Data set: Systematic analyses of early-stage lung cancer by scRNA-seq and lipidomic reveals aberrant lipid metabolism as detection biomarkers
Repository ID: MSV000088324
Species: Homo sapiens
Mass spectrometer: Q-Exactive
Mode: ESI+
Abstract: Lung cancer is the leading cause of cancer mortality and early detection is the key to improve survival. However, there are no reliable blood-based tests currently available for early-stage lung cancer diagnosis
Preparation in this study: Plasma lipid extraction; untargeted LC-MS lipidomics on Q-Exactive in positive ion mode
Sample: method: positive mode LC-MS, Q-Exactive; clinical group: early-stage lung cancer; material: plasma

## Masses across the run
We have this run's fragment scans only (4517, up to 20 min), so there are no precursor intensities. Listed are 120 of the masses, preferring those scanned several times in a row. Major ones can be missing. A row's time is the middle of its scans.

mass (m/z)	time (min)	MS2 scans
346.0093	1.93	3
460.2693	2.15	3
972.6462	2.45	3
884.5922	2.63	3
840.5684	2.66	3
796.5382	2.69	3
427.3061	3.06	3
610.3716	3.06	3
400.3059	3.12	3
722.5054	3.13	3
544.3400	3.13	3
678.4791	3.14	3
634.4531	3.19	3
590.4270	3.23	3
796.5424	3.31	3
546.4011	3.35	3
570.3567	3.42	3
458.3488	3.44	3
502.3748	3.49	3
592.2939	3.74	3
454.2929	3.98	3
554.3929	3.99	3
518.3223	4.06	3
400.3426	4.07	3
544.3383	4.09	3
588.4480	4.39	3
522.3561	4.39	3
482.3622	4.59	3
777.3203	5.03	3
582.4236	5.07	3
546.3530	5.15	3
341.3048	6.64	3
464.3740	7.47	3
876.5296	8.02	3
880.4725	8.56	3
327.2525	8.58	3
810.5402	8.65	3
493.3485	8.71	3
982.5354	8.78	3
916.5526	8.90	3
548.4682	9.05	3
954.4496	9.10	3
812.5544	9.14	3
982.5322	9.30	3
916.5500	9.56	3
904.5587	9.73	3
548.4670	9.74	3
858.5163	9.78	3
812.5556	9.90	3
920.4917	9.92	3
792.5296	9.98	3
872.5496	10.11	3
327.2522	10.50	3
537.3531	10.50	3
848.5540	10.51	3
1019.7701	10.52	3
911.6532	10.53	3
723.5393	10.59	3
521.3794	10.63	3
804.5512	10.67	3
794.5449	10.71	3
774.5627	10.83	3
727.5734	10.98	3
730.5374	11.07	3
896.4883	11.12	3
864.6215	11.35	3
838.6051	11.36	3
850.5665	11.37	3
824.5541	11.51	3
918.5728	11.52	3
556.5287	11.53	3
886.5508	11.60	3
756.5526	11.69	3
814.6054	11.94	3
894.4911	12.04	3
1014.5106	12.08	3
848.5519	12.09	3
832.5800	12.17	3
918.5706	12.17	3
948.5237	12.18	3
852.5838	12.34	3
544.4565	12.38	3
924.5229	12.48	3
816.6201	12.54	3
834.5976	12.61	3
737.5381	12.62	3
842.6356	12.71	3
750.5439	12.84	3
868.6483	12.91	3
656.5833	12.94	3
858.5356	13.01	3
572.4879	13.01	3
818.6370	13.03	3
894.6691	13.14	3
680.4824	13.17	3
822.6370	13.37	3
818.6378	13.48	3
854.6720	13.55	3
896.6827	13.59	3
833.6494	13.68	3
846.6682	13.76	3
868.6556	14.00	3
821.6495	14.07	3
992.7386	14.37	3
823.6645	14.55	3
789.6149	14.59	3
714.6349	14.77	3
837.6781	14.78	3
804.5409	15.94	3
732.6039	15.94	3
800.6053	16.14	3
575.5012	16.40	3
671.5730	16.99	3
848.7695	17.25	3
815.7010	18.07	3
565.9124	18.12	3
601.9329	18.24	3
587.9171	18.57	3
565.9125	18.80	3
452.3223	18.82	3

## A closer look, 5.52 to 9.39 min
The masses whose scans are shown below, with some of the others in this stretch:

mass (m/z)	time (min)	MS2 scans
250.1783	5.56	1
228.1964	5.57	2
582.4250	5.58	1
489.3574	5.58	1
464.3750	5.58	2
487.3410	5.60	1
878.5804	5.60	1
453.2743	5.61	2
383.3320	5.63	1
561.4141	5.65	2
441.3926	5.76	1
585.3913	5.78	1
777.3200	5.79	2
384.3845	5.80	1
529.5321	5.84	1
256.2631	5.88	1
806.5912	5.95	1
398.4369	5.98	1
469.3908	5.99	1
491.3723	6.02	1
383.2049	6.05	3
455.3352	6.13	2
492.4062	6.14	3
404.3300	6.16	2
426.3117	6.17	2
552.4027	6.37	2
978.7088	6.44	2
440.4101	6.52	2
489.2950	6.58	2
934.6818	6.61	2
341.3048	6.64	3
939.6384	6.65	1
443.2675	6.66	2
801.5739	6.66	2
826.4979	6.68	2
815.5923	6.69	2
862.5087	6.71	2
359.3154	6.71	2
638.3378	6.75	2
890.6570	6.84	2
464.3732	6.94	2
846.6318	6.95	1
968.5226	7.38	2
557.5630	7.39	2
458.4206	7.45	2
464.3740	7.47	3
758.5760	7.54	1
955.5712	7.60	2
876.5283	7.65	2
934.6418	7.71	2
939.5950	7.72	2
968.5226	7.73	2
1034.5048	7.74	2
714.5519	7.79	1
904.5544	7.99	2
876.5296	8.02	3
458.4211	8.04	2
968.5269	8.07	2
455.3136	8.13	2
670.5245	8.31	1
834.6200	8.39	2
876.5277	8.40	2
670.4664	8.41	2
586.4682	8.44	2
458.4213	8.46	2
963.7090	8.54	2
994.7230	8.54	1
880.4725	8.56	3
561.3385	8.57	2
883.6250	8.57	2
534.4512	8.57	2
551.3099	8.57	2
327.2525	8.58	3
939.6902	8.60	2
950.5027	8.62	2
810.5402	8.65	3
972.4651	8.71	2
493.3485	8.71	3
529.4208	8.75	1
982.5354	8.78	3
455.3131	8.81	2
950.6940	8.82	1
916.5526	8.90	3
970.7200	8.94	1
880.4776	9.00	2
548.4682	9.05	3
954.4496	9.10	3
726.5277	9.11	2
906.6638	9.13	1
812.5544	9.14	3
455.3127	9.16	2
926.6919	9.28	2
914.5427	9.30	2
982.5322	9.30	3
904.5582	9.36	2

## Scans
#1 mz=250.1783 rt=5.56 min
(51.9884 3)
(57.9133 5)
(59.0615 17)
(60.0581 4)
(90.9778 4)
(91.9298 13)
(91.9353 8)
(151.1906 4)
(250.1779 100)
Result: The ion is C13H25NNaO2+. Another ion of the same compound would help confirm this.

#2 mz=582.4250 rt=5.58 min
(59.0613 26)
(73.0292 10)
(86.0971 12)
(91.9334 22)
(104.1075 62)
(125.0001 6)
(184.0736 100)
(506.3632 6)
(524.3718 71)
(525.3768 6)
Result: Fragments with one fitting formula: 104.1075 C5H14NO+, 86.0971 C5H12N+, 73.0292 C3H5O2+, 59.0613 C2H7N2+. Tentative formulas, best first: C35H56N3O4+, score 0.10.

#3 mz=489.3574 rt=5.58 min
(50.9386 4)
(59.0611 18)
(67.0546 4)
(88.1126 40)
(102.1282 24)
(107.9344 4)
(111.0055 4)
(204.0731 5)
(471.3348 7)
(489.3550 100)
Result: Tentative composition C28H50NaO5+. Another ion of the same compound would help confirm this.

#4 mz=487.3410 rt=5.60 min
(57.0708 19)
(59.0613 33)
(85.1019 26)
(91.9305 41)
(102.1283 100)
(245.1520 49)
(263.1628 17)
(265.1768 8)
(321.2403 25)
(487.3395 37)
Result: Fragments with one fitting formula: 102.1283 C6H16N+, 85.1019 C6H13+, 59.0613 C2H7N2+, 57.0708 C4H9+.

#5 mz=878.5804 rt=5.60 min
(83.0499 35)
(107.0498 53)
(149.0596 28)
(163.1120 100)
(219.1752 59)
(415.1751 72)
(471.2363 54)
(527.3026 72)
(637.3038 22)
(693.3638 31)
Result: C52H80NO10+; most likely C52H76O10 as [M+NH4]+. No structure assigned. Estimated probability 0.76. Likely class: Benzene and substituted derivatives.
Annotated peaks:
- 83.0499 = C5H7O+
- 107.0498 = C7H7O+
- 149.0596 = C9H9O2+
- 163.1120 = C11H15O+
- 219.1752 = C15H23O+
- 527.3026 = C31H43O7+
- 637.3038 = C36H45O10+
- 693.3638 = C40H53O10+

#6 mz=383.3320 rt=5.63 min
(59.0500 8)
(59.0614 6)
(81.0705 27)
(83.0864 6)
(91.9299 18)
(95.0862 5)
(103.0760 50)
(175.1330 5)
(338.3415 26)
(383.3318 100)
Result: Tentative composition C27H43O+. This spectrum alone may not be enough to confirm it.

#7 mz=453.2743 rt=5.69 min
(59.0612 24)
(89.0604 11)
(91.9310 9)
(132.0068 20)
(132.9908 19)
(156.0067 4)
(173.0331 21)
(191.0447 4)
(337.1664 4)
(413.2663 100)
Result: Fragments with one fitting formula: 89.0604 C4H9O2+, 59.0612 C2H7N2+.

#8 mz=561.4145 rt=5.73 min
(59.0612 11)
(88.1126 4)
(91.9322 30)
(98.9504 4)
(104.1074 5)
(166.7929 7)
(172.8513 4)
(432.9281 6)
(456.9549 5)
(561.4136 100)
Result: Fragments with one fitting formula: 104.1074 C5H14NO+, 88.1126 C5H14N+, 59.0612 C2H7N2+.

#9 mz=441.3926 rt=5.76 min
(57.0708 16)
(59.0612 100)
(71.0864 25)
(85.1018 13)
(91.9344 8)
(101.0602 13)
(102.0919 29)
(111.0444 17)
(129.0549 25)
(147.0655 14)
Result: C27H53O4+; most likely C27H52O4 as [M+H]+. No structure assigned.

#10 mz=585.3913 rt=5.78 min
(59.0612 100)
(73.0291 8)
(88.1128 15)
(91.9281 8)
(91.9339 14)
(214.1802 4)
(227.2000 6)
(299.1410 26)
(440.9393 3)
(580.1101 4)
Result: Fragments with one fitting formula: 88.1128 C5H14N+, 73.0291 C3H5O2+, 59.0612 C2H7N2+.

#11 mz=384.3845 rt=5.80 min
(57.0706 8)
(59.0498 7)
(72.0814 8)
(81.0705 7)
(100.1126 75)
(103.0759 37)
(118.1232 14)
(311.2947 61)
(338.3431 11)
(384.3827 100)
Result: Tentatively Diethylaminoethyl stearate, CCCCCCCCCCCCCCCCCC(=O)OCCN(CC)CC or a related isomer (C24H49NO2, [M+H]+). Estimated probability 0.59. Likely class: Fatty Acyls.
Annotated peaks:
- 57.0706 = C4H9+
- 59.0498 = C3H7O+
- 72.0814 = C4H10N+
- 81.0705 = C6H9+
- 100.1126 = C6H14N+
- 103.0759 = C5H11O2+
- 118.1232 = C6H16NO+
- 311.2947 = C20H39O2+
- 338.3431 = C22H44NO+
- 384.3827 = precursor

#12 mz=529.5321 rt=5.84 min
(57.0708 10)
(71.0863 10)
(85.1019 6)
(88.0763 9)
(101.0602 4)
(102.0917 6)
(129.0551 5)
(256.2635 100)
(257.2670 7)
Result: Fragments with one fitting formula: 88.0763 C4H10NO+, 85.1019 C6H13+, 71.0863 C5H11+, 57.0708 C4H9+. Tentative formulas, best first: C32H69N2O3+, score 0.45.

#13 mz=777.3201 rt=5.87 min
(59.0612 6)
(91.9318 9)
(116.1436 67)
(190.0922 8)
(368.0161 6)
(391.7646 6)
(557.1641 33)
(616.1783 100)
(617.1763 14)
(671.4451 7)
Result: Fragments with one fitting formula: 116.1436 C7H18N+, 59.0612 C2H7N2+.

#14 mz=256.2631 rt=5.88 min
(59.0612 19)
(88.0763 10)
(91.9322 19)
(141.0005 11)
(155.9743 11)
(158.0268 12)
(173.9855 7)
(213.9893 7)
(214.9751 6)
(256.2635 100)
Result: Tentative composition C16H34NO+. This scan alone may not settle the call.

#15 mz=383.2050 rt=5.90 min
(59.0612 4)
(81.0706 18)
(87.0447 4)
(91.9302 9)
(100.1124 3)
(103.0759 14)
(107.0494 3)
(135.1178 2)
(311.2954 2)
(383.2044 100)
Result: [M+Na]+ of C18H32O7, probably Tributyl citrate, CCCCOC(=O)CC(O)(CC(=O)OCCCC)C(=O)OCCCC. Estimated probability 0.75. Likely class: Carboxylic acids and derivatives. Another ion of the same compound would help confirm this.
Annotated peaks:
- 81.0706 = C6H9+
- 87.0447 = C4H7O2+
- 103.0759 = C5H11O2+ (piece *C(=O)OCCCC)
- 107.0494 = C7H7O+
- 135.1178 = C10H15+
- 383.2044 = precursor

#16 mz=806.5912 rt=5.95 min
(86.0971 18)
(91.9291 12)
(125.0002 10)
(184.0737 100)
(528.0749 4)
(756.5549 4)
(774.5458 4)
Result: A weak lead: PC 35:1;O2, C43H84NO10P, [M+H]+. Estimated probability 0.57.
Annotated peaks:
- 86.0971 = C5H12N+
- 125.0002 = C2H6O4P+
- 184.0737 = C5H15NO4P+

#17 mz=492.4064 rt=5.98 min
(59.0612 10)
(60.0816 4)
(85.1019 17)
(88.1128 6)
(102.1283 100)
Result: Tentative composition C30H54NO4+. Estimated probability 0.81.
Annotated peaks:
- 85.1019 = C6H13+

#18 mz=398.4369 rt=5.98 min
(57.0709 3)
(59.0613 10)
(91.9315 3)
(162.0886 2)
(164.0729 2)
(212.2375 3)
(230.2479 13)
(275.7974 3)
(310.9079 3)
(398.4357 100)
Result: Fragments with one fitting formula: 59.0613 C2H7N2+, 57.0709 C4H9+.

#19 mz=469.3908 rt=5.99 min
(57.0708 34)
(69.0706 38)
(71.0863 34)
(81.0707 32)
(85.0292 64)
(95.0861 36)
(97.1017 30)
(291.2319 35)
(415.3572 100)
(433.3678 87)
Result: Tentative composition C28H53O5+. This scan alone may not settle the call. Estimated probability 0.69.
Annotated peaks:
- 57.0708 = C4H9+
- 69.0706 = C5H9+
- 71.0863 = C5H11+
- 81.0707 = C6H9+
- 85.0292 = C4H5O2+
- 95.0861 = C7H11+
- 97.1017 = C7H13+
- 415.3572 = C28H47O2+
- 433.3678 = C28H49O3+

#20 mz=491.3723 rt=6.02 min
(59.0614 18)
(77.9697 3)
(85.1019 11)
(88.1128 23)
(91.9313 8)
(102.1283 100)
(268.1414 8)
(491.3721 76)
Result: Tentative composition C28H52NaO5+. Another ion of the same compound would help confirm this. Much of the strong signal is not assigned to this ion.

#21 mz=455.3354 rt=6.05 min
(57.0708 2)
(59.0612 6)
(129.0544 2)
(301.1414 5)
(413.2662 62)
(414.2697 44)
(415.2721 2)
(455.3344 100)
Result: Tentative composition C24H48NaO6+. Another ion of the same compound would help confirm this. Much of the strong signal is not assigned to this ion.

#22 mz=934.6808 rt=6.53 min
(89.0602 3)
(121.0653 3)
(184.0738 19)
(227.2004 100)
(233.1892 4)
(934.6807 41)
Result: Tentatively CCCCCCCCCCCC(=O)OCCOCCOCCOCCOCCOCCOCCOCCOCCOCCOCCOCCOc1ccc(CCCCCCCC)cc1 or a related isomer (C50H92O14, [M+NH4]+). Estimated probability 0.50. Likely class: Benzene and substituted derivatives.
Annotated peaks:
- 227.2004 = C14H27O2+
- 233.1892 = C16H25O+
- 934.6807 = precursor

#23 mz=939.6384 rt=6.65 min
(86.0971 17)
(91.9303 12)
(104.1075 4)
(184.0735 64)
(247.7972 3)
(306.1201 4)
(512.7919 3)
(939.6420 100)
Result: Elutes with scan 22, and together they fit one molecule, C50H92O14, as [M+NH4]+ there and [M+Na]+ here. From this scan alone: Fragments with one fitting formula: 104.1075 C5H14NO+, 86.0971 C5H12N+.

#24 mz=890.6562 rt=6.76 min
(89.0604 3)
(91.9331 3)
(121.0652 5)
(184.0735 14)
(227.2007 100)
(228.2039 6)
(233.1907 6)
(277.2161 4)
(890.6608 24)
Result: Tentatively CCCCCCCCCCCC(=O)OCCOCCOCCOCCOCCOCCOCCOCCOCCOCCOCCOc1ccc(CCCCCCCC)cc1 or a related isomer (C48H88O13, [M+NH4]+). Estimated probability 0.65. Likely class: Benzene and substituted derivatives.
Annotated peaks:
- 121.0652 = C8H9O+
- 227.2007 = C14H27O2+
- 233.1907 = C16H25O+
- 277.2161 = C18H29O2+
- 890.6608 = precursor

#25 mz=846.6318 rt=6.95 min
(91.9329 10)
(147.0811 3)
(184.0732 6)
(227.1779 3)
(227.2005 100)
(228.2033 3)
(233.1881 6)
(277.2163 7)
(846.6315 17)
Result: [M+NH4]+ of C46H84O12; probably CCCCCCCCCCCC(=O)OCCOCCOCCOCCOCCOCCOCCOCCOCCOCCOc1ccc(CCCCCCCC)cc1 or a near isomer. Estimated probability 0.73. Likely class: Benzene and substituted derivatives.
Annotated peaks:
- 227.2005 = C14H27O2+
- 277.2163 = C18H29O2+
- 846.6315 = precursor

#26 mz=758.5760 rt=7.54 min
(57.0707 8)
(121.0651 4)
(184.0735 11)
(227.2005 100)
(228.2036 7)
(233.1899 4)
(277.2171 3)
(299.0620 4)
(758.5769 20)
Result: [M+NH4]+ of C42H76O10; probably CCCCCCCCCCCC(=O)OCCOCCOCCOCCOCCOCCOCCOCCOc1ccc(CCCCCCCC)cc1 or a near isomer. Estimated probability 0.74. Likely class: Benzene and substituted derivatives.
Annotated peaks:
- 57.0707 = C4H9+
- 227.2005 = C14H27O2+
- 233.1899 = C16H25O+
- 758.5769 = precursor

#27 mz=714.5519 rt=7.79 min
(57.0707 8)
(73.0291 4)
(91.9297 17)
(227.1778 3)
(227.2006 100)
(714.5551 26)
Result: Tentatively CCCCCCCCCCCC(=O)OCCOCCOCCOCCOCCOCCOCCOc1ccc(CCCCCCCC)cc1 or a related isomer (C40H72O9, [M+NH4]+). Estimated probability 0.69. Likely class: Benzene and substituted derivatives.
Annotated peaks:
- 57.0707 = C4H9+
- 73.0291 = C3H5O2+
- 227.2006 = C14H27O2+
- 714.5551 = precursor

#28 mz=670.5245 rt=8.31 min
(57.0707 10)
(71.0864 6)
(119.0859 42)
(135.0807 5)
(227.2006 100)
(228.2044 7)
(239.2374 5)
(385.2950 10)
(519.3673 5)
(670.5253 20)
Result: Fragments with one fitting formula: 71.0864 C5H11+, 57.0707 C4H9+. Tentative formulas, best first: C38H72NO8+, score 0.43.

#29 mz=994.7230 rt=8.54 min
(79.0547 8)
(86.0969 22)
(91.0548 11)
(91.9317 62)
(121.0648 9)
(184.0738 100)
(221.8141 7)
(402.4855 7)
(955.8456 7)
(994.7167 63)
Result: Fragments with one fitting formula: 91.0548 C7H7+, 86.0969 C5H12N+, 79.0547 C6H7+.

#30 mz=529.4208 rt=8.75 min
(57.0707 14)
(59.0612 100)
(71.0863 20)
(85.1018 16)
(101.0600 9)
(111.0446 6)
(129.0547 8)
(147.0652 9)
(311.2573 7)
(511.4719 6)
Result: The ion is C29H57N2O6+. Another ion of the same compound would help confirm this. Estimated probability 0.91.
Annotated peaks:
- 57.0707 = C4H9+
- 59.0612 = C2H7N2+
- 71.0863 = C5H11+
- 85.1018 = C6H13+
- 101.0600 = C5H9O2+
- 111.0446 = C6H7O2+
- 129.0547 = C6H9O3+
- 147.0652 = C6H11O4+
- 311.2573 = C19H35O3+

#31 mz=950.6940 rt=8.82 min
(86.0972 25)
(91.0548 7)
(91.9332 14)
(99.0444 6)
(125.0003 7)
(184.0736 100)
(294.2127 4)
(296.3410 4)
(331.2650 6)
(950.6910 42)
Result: Fragments with one fitting formula: 91.0548 C7H7+, 86.0972 C5H12N+.

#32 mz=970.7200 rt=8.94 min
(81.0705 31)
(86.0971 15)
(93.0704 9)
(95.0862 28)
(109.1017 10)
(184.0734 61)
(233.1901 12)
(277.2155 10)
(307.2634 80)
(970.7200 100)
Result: Fragments with one fitting formula: 109.1017 C8H13+, 95.0862 C7H11+, 93.0704 C7H9+, 86.0971 C5H12N+, 81.0705 C6H9+.

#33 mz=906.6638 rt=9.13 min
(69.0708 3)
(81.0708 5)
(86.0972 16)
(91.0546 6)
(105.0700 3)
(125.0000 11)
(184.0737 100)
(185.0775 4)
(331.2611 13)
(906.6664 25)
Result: Fragments with one fitting formula: 91.0546 C7H7+, 86.0972 C5H12N+.

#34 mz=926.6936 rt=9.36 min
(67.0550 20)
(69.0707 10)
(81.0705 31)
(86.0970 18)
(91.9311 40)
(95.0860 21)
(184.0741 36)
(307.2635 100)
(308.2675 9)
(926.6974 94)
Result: Fragments with one fitting formula: 95.0860 C7H11+, 86.0970 C5H12N+, 81.0705 C6H9+, 69.0707 C5H9+, 67.0550 C5H7+.

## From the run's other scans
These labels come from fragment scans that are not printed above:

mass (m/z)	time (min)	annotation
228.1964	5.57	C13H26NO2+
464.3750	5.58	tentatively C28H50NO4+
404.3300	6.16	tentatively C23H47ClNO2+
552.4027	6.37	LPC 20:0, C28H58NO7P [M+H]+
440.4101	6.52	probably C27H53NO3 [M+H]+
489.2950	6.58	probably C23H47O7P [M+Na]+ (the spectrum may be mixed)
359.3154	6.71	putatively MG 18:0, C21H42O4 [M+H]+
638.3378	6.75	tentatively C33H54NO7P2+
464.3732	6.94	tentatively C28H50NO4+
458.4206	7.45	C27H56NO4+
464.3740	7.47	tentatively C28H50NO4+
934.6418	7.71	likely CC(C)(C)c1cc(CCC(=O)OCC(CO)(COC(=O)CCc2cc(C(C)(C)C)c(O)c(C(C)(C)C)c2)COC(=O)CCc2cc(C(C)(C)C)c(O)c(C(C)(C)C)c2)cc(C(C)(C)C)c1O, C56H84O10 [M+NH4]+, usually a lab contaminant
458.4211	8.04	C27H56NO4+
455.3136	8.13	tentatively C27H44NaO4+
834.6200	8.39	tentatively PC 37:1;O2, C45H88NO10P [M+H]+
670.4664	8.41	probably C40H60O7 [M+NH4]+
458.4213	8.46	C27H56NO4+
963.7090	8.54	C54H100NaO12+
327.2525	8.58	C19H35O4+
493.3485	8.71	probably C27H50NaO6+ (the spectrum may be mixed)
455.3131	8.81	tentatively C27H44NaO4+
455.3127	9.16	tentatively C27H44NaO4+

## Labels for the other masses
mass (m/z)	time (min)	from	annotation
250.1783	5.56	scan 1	probably C13H25NNaO2+
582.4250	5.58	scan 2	not assigned
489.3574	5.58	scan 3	tentatively C28H50NaO5+
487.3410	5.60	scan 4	not assigned
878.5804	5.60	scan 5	probably C52H76O10 [M+NH4]+
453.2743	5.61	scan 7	not assigned
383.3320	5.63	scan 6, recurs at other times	tentatively C27H43O+ (perhaps background, or a peak's tail)
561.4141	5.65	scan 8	not assigned
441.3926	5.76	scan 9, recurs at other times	probably C27H52O4 [M+H]+ (perhaps background, or a peak's tail)
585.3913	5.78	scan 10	not assigned
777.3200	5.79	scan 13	not assigned
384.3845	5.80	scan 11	tentatively Diethylaminoethyl stearate or an isomer, C24H49NO2 [M+H]+, usually a lab contaminant
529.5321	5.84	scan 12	not assigned
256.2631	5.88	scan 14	tentatively C16H34NO+
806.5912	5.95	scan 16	tentatively PC 35:1;O2, C43H84NO10P [M+H]+
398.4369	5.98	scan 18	not assigned
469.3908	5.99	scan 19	tentatively C28H53O5+
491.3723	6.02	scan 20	tentatively C28H52NaO5+ (the spectrum may be mixed)
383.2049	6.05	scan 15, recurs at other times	likely Tributyl citrate, C18H32O7 [M+Na]+, usually a lab contaminant (perhaps background, or a peak's tail)
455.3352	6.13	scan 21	tentatively C24H48NaO6+ (the spectrum may be mixed)
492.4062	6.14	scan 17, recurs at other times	tentatively C30H54NO4+ (perhaps background, or a peak's tail)
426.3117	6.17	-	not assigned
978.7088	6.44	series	probably an ethoxylated polymer, one of a series 44.026 Da apart in neutral mass
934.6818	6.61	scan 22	tentatively CCCCCCCCCCCC(=O)OCCOCCOCCOCCOCCOCCOCCOCCOCCOCCOCCOCCOc1ccc(CCCCCCCC)cc1 or an isomer, C50H92O14 [M+NH4]+, usually a lab contaminant
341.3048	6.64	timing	probably [M+H-H2O]+ of the molecule that gives 359.3154 (putatively MG 18:0)
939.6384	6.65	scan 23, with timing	probably [M+Na]+ of the molecule that gives 934.6818 (C50H92O14), usually a lab contaminant
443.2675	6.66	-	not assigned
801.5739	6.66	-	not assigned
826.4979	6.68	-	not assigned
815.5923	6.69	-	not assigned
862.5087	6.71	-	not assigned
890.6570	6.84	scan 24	tentatively CCCCCCCCCCCC(=O)OCCOCCOCCOCCOCCOCCOCCOCCOCCOCCOCCOc1ccc(CCCCCCCC)cc1 or an isomer, C48H88O13 [M+NH4]+, usually a lab contaminant
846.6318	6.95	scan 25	likely CCCCCCCCCCCC(=O)OCCOCCOCCOCCOCCOCCOCCOCCOCCOCCOc1ccc(CCCCCCCC)cc1 or an isomer, C46H84O12 [M+NH4]+, usually a lab contaminant
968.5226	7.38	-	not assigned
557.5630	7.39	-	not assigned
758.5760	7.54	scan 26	likely CCCCCCCCCCCC(=O)OCCOCCOCCOCCOCCOCCOCCOCCOc1ccc(CCCCCCCC)cc1 or an isomer, C42H76O10 [M+NH4]+, usually a lab contaminant
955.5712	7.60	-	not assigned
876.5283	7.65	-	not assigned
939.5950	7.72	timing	probably [M+Na]+ of the molecule that gives 934.6418 (C56H84O10), usually a lab contaminant
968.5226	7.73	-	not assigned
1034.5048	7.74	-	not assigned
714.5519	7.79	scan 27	tentatively CCCCCCCCCCCC(=O)OCCOCCOCCOCCOCCOCCOCCOc1ccc(CCCCCCCC)cc1 or an isomer, C40H72O9 [M+NH4]+, usually a lab contaminant
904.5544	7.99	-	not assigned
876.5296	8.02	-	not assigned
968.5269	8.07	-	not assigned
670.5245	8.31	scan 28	not assigned
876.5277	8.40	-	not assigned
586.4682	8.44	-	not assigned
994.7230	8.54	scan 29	not assigned
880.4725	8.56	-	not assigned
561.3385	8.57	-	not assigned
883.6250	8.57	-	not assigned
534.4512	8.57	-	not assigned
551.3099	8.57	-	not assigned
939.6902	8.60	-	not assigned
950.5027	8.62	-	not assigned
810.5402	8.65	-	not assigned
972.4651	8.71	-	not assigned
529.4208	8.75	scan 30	probably C29H57N2O6+
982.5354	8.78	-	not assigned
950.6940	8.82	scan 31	not assigned
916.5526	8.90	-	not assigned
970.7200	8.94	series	probably an ethoxylated polymer, one of a series 44.026 Da apart in neutral mass
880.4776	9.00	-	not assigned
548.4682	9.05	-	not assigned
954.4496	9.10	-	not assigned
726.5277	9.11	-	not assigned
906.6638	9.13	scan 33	not assigned
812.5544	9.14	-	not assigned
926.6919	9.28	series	probably an ethoxylated polymer, one of a series 44.026 Da apart in neutral mass
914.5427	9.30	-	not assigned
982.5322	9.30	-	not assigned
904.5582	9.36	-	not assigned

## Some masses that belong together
- At 6.61 min, 2 masses probably come from one molecule, tentatively CCCCCCCCCCCC(=O)OCCOCCOCCOCCOCCOCCOCCOCCOCCOCCOCCOCCOc1ccc(CCCCCCCC)cc1 or an isomer (C50H92O14), usually a lab contaminant: 934.6818 [M+NH4]+ and 939.6384 [M+Na]+.
- At 6.71 min, 2 masses probably come from one molecule, putatively MG 18:0 (C21H42O4): 359.3154 [M+H]+ and 341.3048 [M+H-H2O]+.
- At 7.71 min, 2 masses probably come from one molecule, likely CC(C)(C)c1cc(CCC(=O)OCC(CO)(COC(=O)CCc2cc(C(C)(C)C)c(O)c(C(C)(C)C)c2)COC(=O)CCc2cc(C(C)(C)C)c(O)c(C(C)(C)C)c2)cc(C(C)(C)C)c1O (C56H84O10), usually a lab contaminant: 934.6418 [M+NH4]+ and 939.5950 [M+Na]+.